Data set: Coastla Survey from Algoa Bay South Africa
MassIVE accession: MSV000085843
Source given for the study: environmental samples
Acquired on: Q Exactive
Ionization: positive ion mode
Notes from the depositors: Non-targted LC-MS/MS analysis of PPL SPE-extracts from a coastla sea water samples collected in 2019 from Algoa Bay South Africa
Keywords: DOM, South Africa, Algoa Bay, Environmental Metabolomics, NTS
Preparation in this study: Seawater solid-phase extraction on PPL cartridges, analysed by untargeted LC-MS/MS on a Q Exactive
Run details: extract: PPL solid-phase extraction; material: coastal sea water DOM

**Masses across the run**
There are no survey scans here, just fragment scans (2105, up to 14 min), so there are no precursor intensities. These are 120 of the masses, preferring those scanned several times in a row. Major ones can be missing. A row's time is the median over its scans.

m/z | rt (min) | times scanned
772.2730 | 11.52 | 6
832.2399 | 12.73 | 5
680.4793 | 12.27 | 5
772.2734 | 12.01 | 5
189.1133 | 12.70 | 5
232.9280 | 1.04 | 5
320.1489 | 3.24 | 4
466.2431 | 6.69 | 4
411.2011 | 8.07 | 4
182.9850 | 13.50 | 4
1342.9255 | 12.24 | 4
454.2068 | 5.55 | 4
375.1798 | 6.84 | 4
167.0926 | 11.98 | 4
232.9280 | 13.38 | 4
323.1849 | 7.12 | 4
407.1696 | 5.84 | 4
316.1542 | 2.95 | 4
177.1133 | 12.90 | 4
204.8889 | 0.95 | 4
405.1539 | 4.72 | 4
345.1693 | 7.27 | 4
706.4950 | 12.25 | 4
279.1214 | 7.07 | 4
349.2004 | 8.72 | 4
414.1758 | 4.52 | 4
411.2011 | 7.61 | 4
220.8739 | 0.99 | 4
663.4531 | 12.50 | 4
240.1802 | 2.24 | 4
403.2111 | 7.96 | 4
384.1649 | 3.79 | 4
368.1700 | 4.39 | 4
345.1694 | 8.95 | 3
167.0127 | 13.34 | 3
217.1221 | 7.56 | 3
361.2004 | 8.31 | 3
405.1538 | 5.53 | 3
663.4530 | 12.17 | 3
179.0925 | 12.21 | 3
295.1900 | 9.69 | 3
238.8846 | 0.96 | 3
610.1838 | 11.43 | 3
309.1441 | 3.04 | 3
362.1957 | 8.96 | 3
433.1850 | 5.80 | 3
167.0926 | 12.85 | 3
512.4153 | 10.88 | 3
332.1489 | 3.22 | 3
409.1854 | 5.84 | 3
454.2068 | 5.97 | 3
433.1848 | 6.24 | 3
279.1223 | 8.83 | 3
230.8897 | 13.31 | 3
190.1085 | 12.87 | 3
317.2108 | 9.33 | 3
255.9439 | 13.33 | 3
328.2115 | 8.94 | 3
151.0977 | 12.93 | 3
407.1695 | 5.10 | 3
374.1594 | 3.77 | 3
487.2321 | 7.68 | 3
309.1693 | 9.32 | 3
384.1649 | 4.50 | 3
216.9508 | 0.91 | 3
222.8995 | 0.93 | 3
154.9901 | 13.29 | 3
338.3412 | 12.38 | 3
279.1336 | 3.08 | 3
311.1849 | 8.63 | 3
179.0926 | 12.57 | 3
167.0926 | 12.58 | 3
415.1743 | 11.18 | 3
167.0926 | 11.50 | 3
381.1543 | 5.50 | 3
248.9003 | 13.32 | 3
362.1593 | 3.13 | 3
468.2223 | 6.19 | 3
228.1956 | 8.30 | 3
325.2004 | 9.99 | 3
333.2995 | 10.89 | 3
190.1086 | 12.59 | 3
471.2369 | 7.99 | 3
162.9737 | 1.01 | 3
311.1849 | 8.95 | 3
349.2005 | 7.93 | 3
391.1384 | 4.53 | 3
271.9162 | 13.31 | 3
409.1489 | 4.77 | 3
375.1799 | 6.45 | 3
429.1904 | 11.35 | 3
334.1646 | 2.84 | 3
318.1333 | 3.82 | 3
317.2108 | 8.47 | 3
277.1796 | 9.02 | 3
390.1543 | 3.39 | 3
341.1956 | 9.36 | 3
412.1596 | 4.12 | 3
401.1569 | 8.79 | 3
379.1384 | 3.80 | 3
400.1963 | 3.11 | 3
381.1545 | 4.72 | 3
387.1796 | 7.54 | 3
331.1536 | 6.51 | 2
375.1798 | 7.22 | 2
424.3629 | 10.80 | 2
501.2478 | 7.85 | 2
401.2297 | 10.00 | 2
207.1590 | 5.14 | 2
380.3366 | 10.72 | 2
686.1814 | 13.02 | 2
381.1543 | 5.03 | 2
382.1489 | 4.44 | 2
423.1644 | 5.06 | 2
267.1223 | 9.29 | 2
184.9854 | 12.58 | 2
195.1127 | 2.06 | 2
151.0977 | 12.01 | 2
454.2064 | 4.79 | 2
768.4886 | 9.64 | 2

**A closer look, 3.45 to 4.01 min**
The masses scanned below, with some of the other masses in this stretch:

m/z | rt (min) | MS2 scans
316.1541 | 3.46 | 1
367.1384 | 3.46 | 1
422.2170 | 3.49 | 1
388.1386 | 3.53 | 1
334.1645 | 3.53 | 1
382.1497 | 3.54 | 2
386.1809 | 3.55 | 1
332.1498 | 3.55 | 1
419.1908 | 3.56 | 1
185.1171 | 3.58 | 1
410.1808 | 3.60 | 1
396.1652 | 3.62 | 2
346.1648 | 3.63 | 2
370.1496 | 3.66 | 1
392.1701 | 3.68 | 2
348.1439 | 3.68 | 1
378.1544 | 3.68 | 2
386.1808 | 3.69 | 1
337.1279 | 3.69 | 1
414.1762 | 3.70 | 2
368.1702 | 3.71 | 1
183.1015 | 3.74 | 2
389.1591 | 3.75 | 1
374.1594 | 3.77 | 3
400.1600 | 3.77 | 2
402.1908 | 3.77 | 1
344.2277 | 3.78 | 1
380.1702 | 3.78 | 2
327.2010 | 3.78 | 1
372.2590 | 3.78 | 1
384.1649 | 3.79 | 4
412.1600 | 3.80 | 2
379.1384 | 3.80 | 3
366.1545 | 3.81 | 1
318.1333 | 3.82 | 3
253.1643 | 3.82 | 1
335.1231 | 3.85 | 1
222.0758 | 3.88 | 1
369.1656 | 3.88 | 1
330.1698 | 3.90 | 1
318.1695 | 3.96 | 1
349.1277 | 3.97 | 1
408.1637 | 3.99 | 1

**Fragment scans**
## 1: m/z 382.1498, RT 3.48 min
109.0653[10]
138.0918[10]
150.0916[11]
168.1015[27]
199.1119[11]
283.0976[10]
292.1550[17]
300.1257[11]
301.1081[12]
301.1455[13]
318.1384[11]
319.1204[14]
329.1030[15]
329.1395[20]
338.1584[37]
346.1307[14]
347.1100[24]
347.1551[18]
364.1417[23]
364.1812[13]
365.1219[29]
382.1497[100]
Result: Tentative composition C18H24NO8+. This scan alone may not settle the call.

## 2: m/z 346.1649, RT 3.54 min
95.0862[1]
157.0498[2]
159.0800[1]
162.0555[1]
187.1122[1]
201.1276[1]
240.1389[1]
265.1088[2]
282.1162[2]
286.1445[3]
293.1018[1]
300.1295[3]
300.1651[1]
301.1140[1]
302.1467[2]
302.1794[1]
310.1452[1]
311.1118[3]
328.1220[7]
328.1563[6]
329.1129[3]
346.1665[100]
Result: Tentative composition C19H24NO5+.

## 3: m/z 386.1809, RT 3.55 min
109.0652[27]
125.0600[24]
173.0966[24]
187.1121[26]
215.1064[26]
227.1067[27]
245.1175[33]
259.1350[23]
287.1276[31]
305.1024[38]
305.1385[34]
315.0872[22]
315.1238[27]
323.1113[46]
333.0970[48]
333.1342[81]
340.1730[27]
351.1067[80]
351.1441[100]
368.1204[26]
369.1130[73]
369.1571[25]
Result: Tentative composition C18H28NO8+.
Peak assignments:
  109.0652: C7H9O+
  125.0600: C7H9O2+
  173.0966: C12H13O+
  187.1121: C13H15O+
  227.1067: C15H15O2+
  245.1175: C15H17O3+
  287.1276: C17H19O4+
  305.1024: C16H17O6+
  305.1385: C17H21O5+
  315.1238: C18H19O5+
  333.1342: C18H21O6+ (2 H2O + NH3 lost)
  351.1441: C18H23O7+ (H2O + NH3 lost)

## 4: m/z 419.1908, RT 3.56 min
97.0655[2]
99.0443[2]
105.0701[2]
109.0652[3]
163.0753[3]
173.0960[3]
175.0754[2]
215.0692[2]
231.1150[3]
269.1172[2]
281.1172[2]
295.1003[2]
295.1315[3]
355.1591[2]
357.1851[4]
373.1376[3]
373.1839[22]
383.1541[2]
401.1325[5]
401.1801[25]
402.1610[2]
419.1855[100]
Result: Low-mass fragments fit 109.0652 C7H9O+, 105.0701 C8H9+, 99.0443 C5H7O2+, 97.0655 C6H9O+.

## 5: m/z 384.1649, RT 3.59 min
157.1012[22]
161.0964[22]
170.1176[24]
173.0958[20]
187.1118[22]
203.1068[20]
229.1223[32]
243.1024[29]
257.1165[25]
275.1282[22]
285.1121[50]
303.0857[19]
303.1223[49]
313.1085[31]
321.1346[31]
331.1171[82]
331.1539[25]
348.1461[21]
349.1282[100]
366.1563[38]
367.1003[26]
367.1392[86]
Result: The ion is C18H26NO8+.
Peak assignments:
  157.1012: C12H13+
  161.0964: C11H13O+
  170.1176: C9H16NO2+
  173.0958: C12H13O+
  187.1118: C13H15O+
  203.1068: C13H15O2+
  229.1223: C15H17O2+
  243.1024: C15H15O3+
  275.1282: C16H19O4+
  285.1121: C17H17O4+
  303.1223: C17H19O5+
  313.1085: C18H17O5+
  321.1346: C17H21O6+ (CH5NO2 lost)
  331.1171: C18H19O6+ (2 H2O + NH3 lost)
  349.1282: C18H21O7+ (H2O + NH3 lost)
  366.1563: C18H24NO7+ (H2O lost)
  367.1392: C18H23O8+ (NH3 lost)

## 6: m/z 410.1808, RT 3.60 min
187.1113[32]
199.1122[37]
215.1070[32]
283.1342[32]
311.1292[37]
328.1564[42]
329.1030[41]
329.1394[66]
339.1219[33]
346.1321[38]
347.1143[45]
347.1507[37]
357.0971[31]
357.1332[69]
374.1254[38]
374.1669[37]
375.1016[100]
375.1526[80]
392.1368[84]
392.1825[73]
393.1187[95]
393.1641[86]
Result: The ion is C20H28NO8+.

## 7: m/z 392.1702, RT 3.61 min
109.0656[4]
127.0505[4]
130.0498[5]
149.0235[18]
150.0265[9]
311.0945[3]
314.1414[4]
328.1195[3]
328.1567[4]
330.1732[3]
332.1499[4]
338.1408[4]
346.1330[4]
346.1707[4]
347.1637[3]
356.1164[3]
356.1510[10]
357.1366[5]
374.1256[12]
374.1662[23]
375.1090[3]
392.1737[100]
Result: Losses from the precursor: 2 H2O to 356.1510, C2H4O2 to 332.1499. Low-mass fragments fit 130.0498 C5H8NO3+, 127.0505 C5H7N2O2+.

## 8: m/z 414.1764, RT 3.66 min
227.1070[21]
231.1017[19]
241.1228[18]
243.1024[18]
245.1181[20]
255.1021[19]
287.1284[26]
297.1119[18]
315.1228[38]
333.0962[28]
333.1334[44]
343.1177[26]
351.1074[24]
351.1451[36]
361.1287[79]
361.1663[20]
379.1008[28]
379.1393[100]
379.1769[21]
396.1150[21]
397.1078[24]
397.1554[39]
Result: Likely formula C19H24O9 ([M+NH4]+, ion C19H28NO9+).
Peak assignments:
  227.1070: C15H15O2+
  231.1017: C14H15O3+
  241.1228: C16H17O2+
  245.1181: C15H17O3+
  255.1021: C16H15O3+
  287.1284: C17H19O4+
  297.1119: C18H17O4+
  315.1228: C18H19O5+
  333.1334: C18H21O6+
  343.1177: C19H19O6+
  351.1074: C17H19O8+
  351.1451: C18H23O7+ (CH5NO2 lost)
  361.1287: C19H21O7+ (2 H2O + NH3 lost)
  379.1393: C19H23O8+ (H2O + NH3 lost)

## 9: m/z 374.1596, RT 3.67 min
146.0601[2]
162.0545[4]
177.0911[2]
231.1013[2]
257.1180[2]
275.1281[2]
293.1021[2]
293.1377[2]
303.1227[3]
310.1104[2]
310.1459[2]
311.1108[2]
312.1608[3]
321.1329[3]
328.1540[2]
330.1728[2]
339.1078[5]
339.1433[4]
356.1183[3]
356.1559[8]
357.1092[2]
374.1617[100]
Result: Tentative composition C20H24NO6+.
Peak assignments:
  146.0601: C9H8NO+
  162.0545: C9H8NO2+
  177.0911: C11H13O2+
  231.1013: C14H15O3+
  257.1180: C16H17O3+
  275.1281: C16H19O4+ (C4H5NO2 lost)
  293.1021: C15H17O6+ (C5H7N lost)
  303.1227: C17H19O5+ (C3H5NO lost)
  312.1608: C19H22NO3+ (CH2O3 lost)
  321.1329: C17H21O6+ (C3H3N lost)
  328.1540: C19H22NO4+ (CH2O2 lost)
  374.1617: C20H24NO6+ (precursor)

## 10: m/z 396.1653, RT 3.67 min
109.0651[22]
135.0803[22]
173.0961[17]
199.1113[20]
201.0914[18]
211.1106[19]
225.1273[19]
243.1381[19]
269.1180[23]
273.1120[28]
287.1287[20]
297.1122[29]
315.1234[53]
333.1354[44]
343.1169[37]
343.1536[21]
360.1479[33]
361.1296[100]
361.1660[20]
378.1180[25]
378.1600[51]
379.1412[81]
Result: Likely formula C19H22O8 ([M+NH4]+, ion C19H26NO8+).
Peak assignments:
  109.0651: C7H9O+
  173.0961: C12H13O+
  199.1113: C14H15O+
  201.0914: C13H13O2+
  225.1273: C16H17O+
  243.1381: C16H19O2+
  269.1180: C17H17O3+
  273.1120: C16H17O4+
  287.1287: C17H19O4+
  297.1122: C18H17O4+
  315.1234: C18H19O5+
  361.1296: C19H21O7+ (H2O + NH3 lost)

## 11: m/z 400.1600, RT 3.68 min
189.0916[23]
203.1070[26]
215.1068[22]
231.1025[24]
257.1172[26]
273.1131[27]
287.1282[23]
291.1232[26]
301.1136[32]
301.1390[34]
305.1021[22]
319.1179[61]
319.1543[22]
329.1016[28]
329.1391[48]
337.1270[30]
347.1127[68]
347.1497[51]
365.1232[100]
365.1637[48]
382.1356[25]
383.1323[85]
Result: Likely formula C18H22O9 ([M+NH4]+, ion C18H26NO9+).
Peak assignments:
  189.0916: C12H13O2+
  203.1070: C13H15O2+
  215.1068: C14H15O2+
  231.1025: C14H15O3+
  257.1172: C16H17O3+
  273.1131: C16H17O4+
  287.1282: C17H19O4+
  291.1232: C16H19O5+
  305.1021: C16H17O6+
  319.1179: C17H19O6+
  329.1016: C18H17O6+
  347.1127: C18H19O7+ (2 H2O + NH3 lost)
  365.1232: C18H21O8+ (H2O + NH3 lost)

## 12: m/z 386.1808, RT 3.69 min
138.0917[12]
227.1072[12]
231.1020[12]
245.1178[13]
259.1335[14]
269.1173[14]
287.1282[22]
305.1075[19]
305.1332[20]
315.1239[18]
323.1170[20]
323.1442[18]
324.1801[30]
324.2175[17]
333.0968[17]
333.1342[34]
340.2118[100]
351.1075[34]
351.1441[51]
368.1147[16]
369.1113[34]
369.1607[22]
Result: The ion is C18H28NO8+.

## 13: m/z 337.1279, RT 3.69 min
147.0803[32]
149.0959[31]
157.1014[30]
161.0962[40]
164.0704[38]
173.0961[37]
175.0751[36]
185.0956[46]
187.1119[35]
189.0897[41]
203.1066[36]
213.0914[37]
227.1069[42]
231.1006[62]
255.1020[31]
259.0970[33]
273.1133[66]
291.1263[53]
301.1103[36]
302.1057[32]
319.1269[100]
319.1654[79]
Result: Losses from the precursor: CH2O2 + H2O to 273.1133, C6H10O5 to 175.0751, C6H8O6 to 161.0962. Low-mass fragments fit 157.1014 C12H13+, 149.0959 C10H13O+, 147.0803 C10H11O+.

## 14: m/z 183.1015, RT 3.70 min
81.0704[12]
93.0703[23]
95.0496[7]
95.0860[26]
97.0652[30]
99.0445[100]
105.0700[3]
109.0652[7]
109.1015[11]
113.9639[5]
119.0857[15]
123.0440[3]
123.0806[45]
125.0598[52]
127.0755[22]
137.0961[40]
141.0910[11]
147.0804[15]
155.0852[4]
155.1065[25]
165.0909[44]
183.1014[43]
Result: The ion is C10H15O3+.
Peak assignments:
  81.0704: C6H9+
  93.0703: C7H9+ (C3H6O3 lost)
  95.0496: C6H7O+ (C4H8O2 lost)
  95.0860: C7H11+ (C3H4O3 lost)
  97.0652: C6H9O+ (C4H6O2 lost)
  99.0445: C5H7O2+ (C5H8O lost)
  109.0652: C7H9O+ (C3H6O2 lost)
  109.1015: C8H13+ (C2H2O3 lost)
  119.0857: C9H11+ (CH2O2 + H2O lost)
  123.0806: C8H11O+ (C2H4O2 lost)
  125.0598: C7H9O2+ (C3H6O lost)
  127.0755: C7H11O2+ (C3H4O lost)
  137.0961: C9H13O+ (CH2O2 lost)
  141.0910: C8H13O2+ (C2H2O lost)
  147.0804: C10H11O+ (2 H2O lost)
  155.1065: C9H15O2+ (CO lost)
  165.0909: C10H13O2+ (H2O lost)
  183.1014: C10H15O3+ (precursor)

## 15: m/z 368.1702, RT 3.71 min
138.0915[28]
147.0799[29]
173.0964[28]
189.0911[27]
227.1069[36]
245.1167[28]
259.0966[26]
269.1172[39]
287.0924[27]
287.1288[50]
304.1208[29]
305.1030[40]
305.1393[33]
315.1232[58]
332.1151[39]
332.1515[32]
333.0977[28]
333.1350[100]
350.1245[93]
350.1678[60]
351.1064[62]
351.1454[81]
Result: Losses from the precursor: NH3 to 351.1454, H2O + NH3 to 333.1350. Low-mass fragments fit 138.0915 C8H12NO+.

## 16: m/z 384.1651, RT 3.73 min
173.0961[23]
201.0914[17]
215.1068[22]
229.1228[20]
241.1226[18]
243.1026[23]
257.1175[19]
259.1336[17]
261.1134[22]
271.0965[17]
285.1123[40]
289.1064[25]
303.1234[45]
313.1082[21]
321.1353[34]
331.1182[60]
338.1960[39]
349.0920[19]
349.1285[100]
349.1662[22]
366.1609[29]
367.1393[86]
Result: Likely formula C18H22O8 ([M+NH4]+, ion C18H26NO8+).
Peak assignments:
  173.0961: C12H13O+
  201.0914: C13H13O2+
  215.1068: C14H15O2+
  229.1228: C15H17O2+
  241.1226: C16H17O2+
  243.1026: C15H15O3+
  257.1175: C16H17O3+
  259.1336: C16H19O3+
  261.1134: C15H17O4+
  271.0965: C16H15O4+
  285.1123: C17H17O4+
  303.1234: C17H19O5+
  313.1082: C18H17O5+
  331.1182: C18H19O6+ (2 H2O + NH3 lost)
  349.1285: C18H21O7+ (H2O + NH3 lost)
  367.1393: C18H23O8+ (NH3 lost)

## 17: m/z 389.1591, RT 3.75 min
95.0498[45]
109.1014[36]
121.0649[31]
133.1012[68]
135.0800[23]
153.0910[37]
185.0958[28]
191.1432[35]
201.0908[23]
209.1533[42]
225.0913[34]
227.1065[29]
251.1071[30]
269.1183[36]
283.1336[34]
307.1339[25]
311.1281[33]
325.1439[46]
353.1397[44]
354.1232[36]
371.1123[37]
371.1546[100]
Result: Losses from the precursor: H2O + NH3 to 354.1232, 2 H2O to 353.1397, CH2O2 + H2O to 325.1439, C6H10O5 to 227.1065. Low-mass fragments fit 133.1012 C10H13+, 121.0649 C8H9O+, 109.1014 C8H13+, 95.0498 C6H7O+.

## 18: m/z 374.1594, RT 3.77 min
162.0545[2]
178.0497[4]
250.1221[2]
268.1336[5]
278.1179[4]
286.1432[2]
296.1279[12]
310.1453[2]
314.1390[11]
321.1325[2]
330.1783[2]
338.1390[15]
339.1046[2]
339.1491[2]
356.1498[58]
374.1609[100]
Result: Likely formula C20H23NO6 ([M+H]+, ion C20H24NO6+).
Peak assignments:
  162.0545: C9H8NO2+
  178.0497: C9H8NO3+
  268.1336: C17H18NO2+
  278.1179: C18H16NO2+
  296.1279: C18H18NO3+ (C2H6O3 lost)
  310.1453: C19H20NO3+ (CH2O2 + H2O lost)
  314.1390: C18H20NO4+ (C2H4O2 lost)
  338.1390: C20H20NO4+ (2 H2O lost)
  356.1498: C20H22NO5+ (H2O lost)
  374.1609: C20H24NO6+ (precursor)

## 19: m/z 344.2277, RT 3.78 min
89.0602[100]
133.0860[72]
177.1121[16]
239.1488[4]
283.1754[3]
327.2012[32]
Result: C14H30O8, seen as [M+NH4]+; assigned to heptaethylene glycol, OCCOCCOCCOCCOCCOCCOCCO. Likely class: Organooxygen compounds.
Peak assignments:
  89.0602: C4H9O2+
  133.0860: C6H13O3+
  177.1121: C8H17O4+
  327.2012: C14H31O8+ (NH3 lost)
Chance of each structure for C14H30O8 [M+NH4]+:
  0.96 heptaethylene glycol, OCCOCCOCCOCCOCCOCCOCCO
  0.04 something else

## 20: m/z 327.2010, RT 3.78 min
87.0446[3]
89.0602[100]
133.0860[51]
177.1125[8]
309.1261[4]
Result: Elutes with scan 19, and the two masses fit one molecule, C14H30O8, as [M+NH4]+ there and [M+H]+ here. [M+H]+ of C14H30O8; a weak lead is heptaethylene glycol, OCCOCCOCCOCCOCCOCCOCCO or something close to it.
Peak assignments:
  89.0602: C4H9O2+
  133.0860: C6H13O3+
  177.1125: C8H17O4+
Chance of each structure for C14H30O8 [M+H]+:
  0.13 heptaethylene glycol, OCCOCCOCCOCCOCCOCCOCCO
  0.87 something else

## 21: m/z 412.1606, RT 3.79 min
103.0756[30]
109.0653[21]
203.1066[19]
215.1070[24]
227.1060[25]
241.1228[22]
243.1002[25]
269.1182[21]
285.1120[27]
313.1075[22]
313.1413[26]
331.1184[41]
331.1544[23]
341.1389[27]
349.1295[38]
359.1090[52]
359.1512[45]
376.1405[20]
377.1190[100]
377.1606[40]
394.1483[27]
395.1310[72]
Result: Losses from the precursor: 2 H2O to 376.1405. Low-mass fragments fit 109.0653 C7H9O+, 103.0756 C5H11O2+.

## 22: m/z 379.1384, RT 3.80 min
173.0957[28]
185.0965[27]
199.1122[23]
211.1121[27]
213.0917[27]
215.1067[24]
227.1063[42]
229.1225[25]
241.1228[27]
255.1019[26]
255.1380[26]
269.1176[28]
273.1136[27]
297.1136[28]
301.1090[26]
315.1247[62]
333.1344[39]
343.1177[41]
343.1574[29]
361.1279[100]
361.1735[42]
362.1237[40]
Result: Losses from the precursor: H2O to 361.1279, 2 H2O to 343.1177, CH2O2 to 333.1344.

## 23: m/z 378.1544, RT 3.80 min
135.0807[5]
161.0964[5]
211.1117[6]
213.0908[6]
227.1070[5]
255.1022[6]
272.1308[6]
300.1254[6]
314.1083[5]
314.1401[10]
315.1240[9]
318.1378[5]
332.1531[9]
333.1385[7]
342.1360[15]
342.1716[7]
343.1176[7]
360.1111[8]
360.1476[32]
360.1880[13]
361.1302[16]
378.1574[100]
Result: Likely formula C19H23NO7 ([M+H]+, ion C19H24NO7+).

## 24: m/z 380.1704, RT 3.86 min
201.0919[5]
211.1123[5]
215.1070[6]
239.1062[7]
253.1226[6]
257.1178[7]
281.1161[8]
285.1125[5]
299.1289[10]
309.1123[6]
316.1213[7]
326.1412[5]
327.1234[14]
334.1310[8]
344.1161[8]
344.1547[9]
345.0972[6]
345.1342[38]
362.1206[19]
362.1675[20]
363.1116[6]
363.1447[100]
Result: Losses from the precursor: NH3 to 363.1447, H2O + NH3 to 345.1342. Tentative formulas, best first: C19H26NO7+, score 0.79. Assuming C19H26NO7+: peaks explained: 363.1447 C19H23O7+, 345.1342 C19H21O6+, 327.1234 C19H19O5+, 309.1123 C19H17O4+, 299.1289 C18H19O4+, 285.1125 C17H17O4+, 257.1178 C16H17O3+, 253.1226 C17H17O2+, 239.1062 C16H15O2+, 215.1070 C14H15O2+, 211.1123 C15H15O+, 201.0919 C13H13O2+.

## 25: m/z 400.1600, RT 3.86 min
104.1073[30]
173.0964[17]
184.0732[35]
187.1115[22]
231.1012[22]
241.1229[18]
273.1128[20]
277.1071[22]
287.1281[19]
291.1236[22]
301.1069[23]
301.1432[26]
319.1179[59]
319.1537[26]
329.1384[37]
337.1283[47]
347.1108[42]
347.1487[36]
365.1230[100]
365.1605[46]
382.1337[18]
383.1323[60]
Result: Losses from the precursor: H2O + NH3 to 365.1230. Low-mass fragments fit 104.1073 C5H14NO+. Possible markers: 104.1073 (choline).

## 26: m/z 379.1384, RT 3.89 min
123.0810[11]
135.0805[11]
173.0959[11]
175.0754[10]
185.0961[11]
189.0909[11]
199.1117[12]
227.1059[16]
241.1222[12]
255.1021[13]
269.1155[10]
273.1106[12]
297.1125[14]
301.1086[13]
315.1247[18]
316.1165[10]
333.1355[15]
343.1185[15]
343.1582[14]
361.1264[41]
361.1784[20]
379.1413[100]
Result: Likely formula C19H22O8 ([M+H]+, ion C19H23O8+). This scan alone may not settle the call.
Peak assignments:
  123.0810: C8H11O+
  173.0959: C12H13O+
  175.0754: C11H11O2+
  185.0961: C13H13O+
  189.0909: C12H13O2+
  199.1117: C14H15O+
  241.1222: C16H17O2+
  255.1021: C16H15O3+
  297.1125: C18H17O4+
  301.1086: C17H17O5+ (C2H6O3 lost)
  316.1165: C14H20O8+•
  343.1185: C19H19O6+ (2 H2O lost)
  379.1413: C19H23O8+ (precursor)

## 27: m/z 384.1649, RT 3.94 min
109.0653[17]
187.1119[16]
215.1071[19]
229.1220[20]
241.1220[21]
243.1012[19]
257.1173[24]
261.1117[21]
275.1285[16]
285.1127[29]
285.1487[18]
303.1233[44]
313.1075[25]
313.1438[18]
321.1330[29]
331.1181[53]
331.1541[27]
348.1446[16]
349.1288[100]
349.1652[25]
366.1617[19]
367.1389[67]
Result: Likely formula C18H22O8 ([M+NH4]+, ion C18H26NO8+).
Peak assignments:
  109.0653: C7H9O+
  187.1119: C13H15O+
  215.1071: C14H15O2+
  229.1220: C15H17O2+
  241.1220: C16H17O2+
  243.1012: C15H15O3+
  257.1173: C16H17O3+
  261.1117: C15H17O4+
  275.1285: C16H19O4+
  285.1127: C17H17O4+
  303.1233: C17H19O5+
  313.1075: C18H17O5+
  321.1330: C17H21O6+ (CH5NO2 lost)
  331.1181: C18H19O6+ (2 H2O + NH3 lost)
  348.1446: C18H22NO6+ (2 H2O lost)
  349.1288: C18H21O7+ (H2O + NH3 lost)
  367.1389: C18H23O8+ (NH3 lost)

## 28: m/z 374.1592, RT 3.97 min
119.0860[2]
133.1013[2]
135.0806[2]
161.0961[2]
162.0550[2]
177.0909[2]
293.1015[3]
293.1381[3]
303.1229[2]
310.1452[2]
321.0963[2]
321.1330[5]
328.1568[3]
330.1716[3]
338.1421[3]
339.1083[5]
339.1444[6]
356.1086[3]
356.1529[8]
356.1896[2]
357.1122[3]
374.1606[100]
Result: Tentative composition C20H24NO6+. This scan alone may not settle the call.
Peak assignments:
  119.0860: C9H11+
  133.1013: C10H13+
  161.0961: C11H13O+
  162.0550: C9H8NO2+
  177.0909: C11H13O2+
  293.1015: C15H17O6+ (C5H7N lost)
  293.1381: C16H21O5+ (C4H3NO lost)
  303.1229: C17H19O5+ (C3H5NO lost)
  310.1452: C19H20NO3+ (CH2O2 + H2O lost)
  321.1330: C17H21O6+ (C3H3N lost)
  330.1716: C19H24NO4+ (CO2 lost)
  374.1606: C20H24NO6+ (precursor)

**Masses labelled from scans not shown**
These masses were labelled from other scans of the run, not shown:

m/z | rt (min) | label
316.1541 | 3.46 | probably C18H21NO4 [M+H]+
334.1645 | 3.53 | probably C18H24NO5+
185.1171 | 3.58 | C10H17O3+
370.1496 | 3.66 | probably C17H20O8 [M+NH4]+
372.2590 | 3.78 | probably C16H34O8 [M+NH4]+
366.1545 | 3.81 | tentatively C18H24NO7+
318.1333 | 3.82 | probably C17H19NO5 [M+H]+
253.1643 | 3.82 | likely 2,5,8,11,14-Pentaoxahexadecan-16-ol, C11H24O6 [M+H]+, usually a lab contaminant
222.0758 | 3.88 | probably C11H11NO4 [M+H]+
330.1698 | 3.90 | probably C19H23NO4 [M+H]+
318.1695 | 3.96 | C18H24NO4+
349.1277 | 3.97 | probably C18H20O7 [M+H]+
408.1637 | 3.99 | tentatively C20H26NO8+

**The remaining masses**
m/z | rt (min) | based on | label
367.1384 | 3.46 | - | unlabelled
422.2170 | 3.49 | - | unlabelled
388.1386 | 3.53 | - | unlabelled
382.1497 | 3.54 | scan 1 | tentatively C18H24NO8+
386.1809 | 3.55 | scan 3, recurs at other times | tentatively C18H28NO8+ (perhaps background, or a peak's tail)
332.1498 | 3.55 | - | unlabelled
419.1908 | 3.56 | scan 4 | unlabelled
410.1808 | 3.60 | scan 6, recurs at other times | probably C20H28NO8+ (perhaps background, or a peak's tail)
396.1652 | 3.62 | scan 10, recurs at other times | probably C19H22O8 [M+NH4]+ (perhaps background, or a peak's tail)
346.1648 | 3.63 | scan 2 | tentatively C19H24NO5+
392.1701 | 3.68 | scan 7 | unlabelled
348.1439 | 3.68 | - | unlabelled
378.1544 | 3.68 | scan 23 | probably C19H23NO7 [M+H]+
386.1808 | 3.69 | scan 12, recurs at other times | probably C18H28NO8+ (perhaps background, or a peak's tail)
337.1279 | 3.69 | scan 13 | unlabelled
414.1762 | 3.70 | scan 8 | probably C19H24O9 [M+NH4]+
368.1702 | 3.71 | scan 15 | unlabelled
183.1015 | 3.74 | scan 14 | C10H15O3+
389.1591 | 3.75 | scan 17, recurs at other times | unlabelled (perhaps background, or a peak's tail)
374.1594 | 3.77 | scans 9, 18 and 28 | probably C20H23NO6 [M+H]+
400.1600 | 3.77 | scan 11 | probably C18H22O9 [M+NH4]+
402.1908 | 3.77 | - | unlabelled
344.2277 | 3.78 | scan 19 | heptaethylene glycol, C14H30O8 [M+NH4]+, usually a lab contaminant
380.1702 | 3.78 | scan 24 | unlabelled
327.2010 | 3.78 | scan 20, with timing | probably [M+H]+ of the molecule that gives 344.2277 (heptaethylene glycol), usually a lab contaminant
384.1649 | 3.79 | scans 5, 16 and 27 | probably C18H22O8 [M+NH4]+
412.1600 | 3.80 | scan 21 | unlabelled
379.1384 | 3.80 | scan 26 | probably C19H22O8 [M+H]+
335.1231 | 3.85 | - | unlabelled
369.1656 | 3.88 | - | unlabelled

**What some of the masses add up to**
- At 3.78 min, 2 masses probably come from one molecule, heptaethylene glycol (C14H30O8), usually a lab contaminant: 344.2277 [M+NH4]+ and 327.2010 [M+H]+.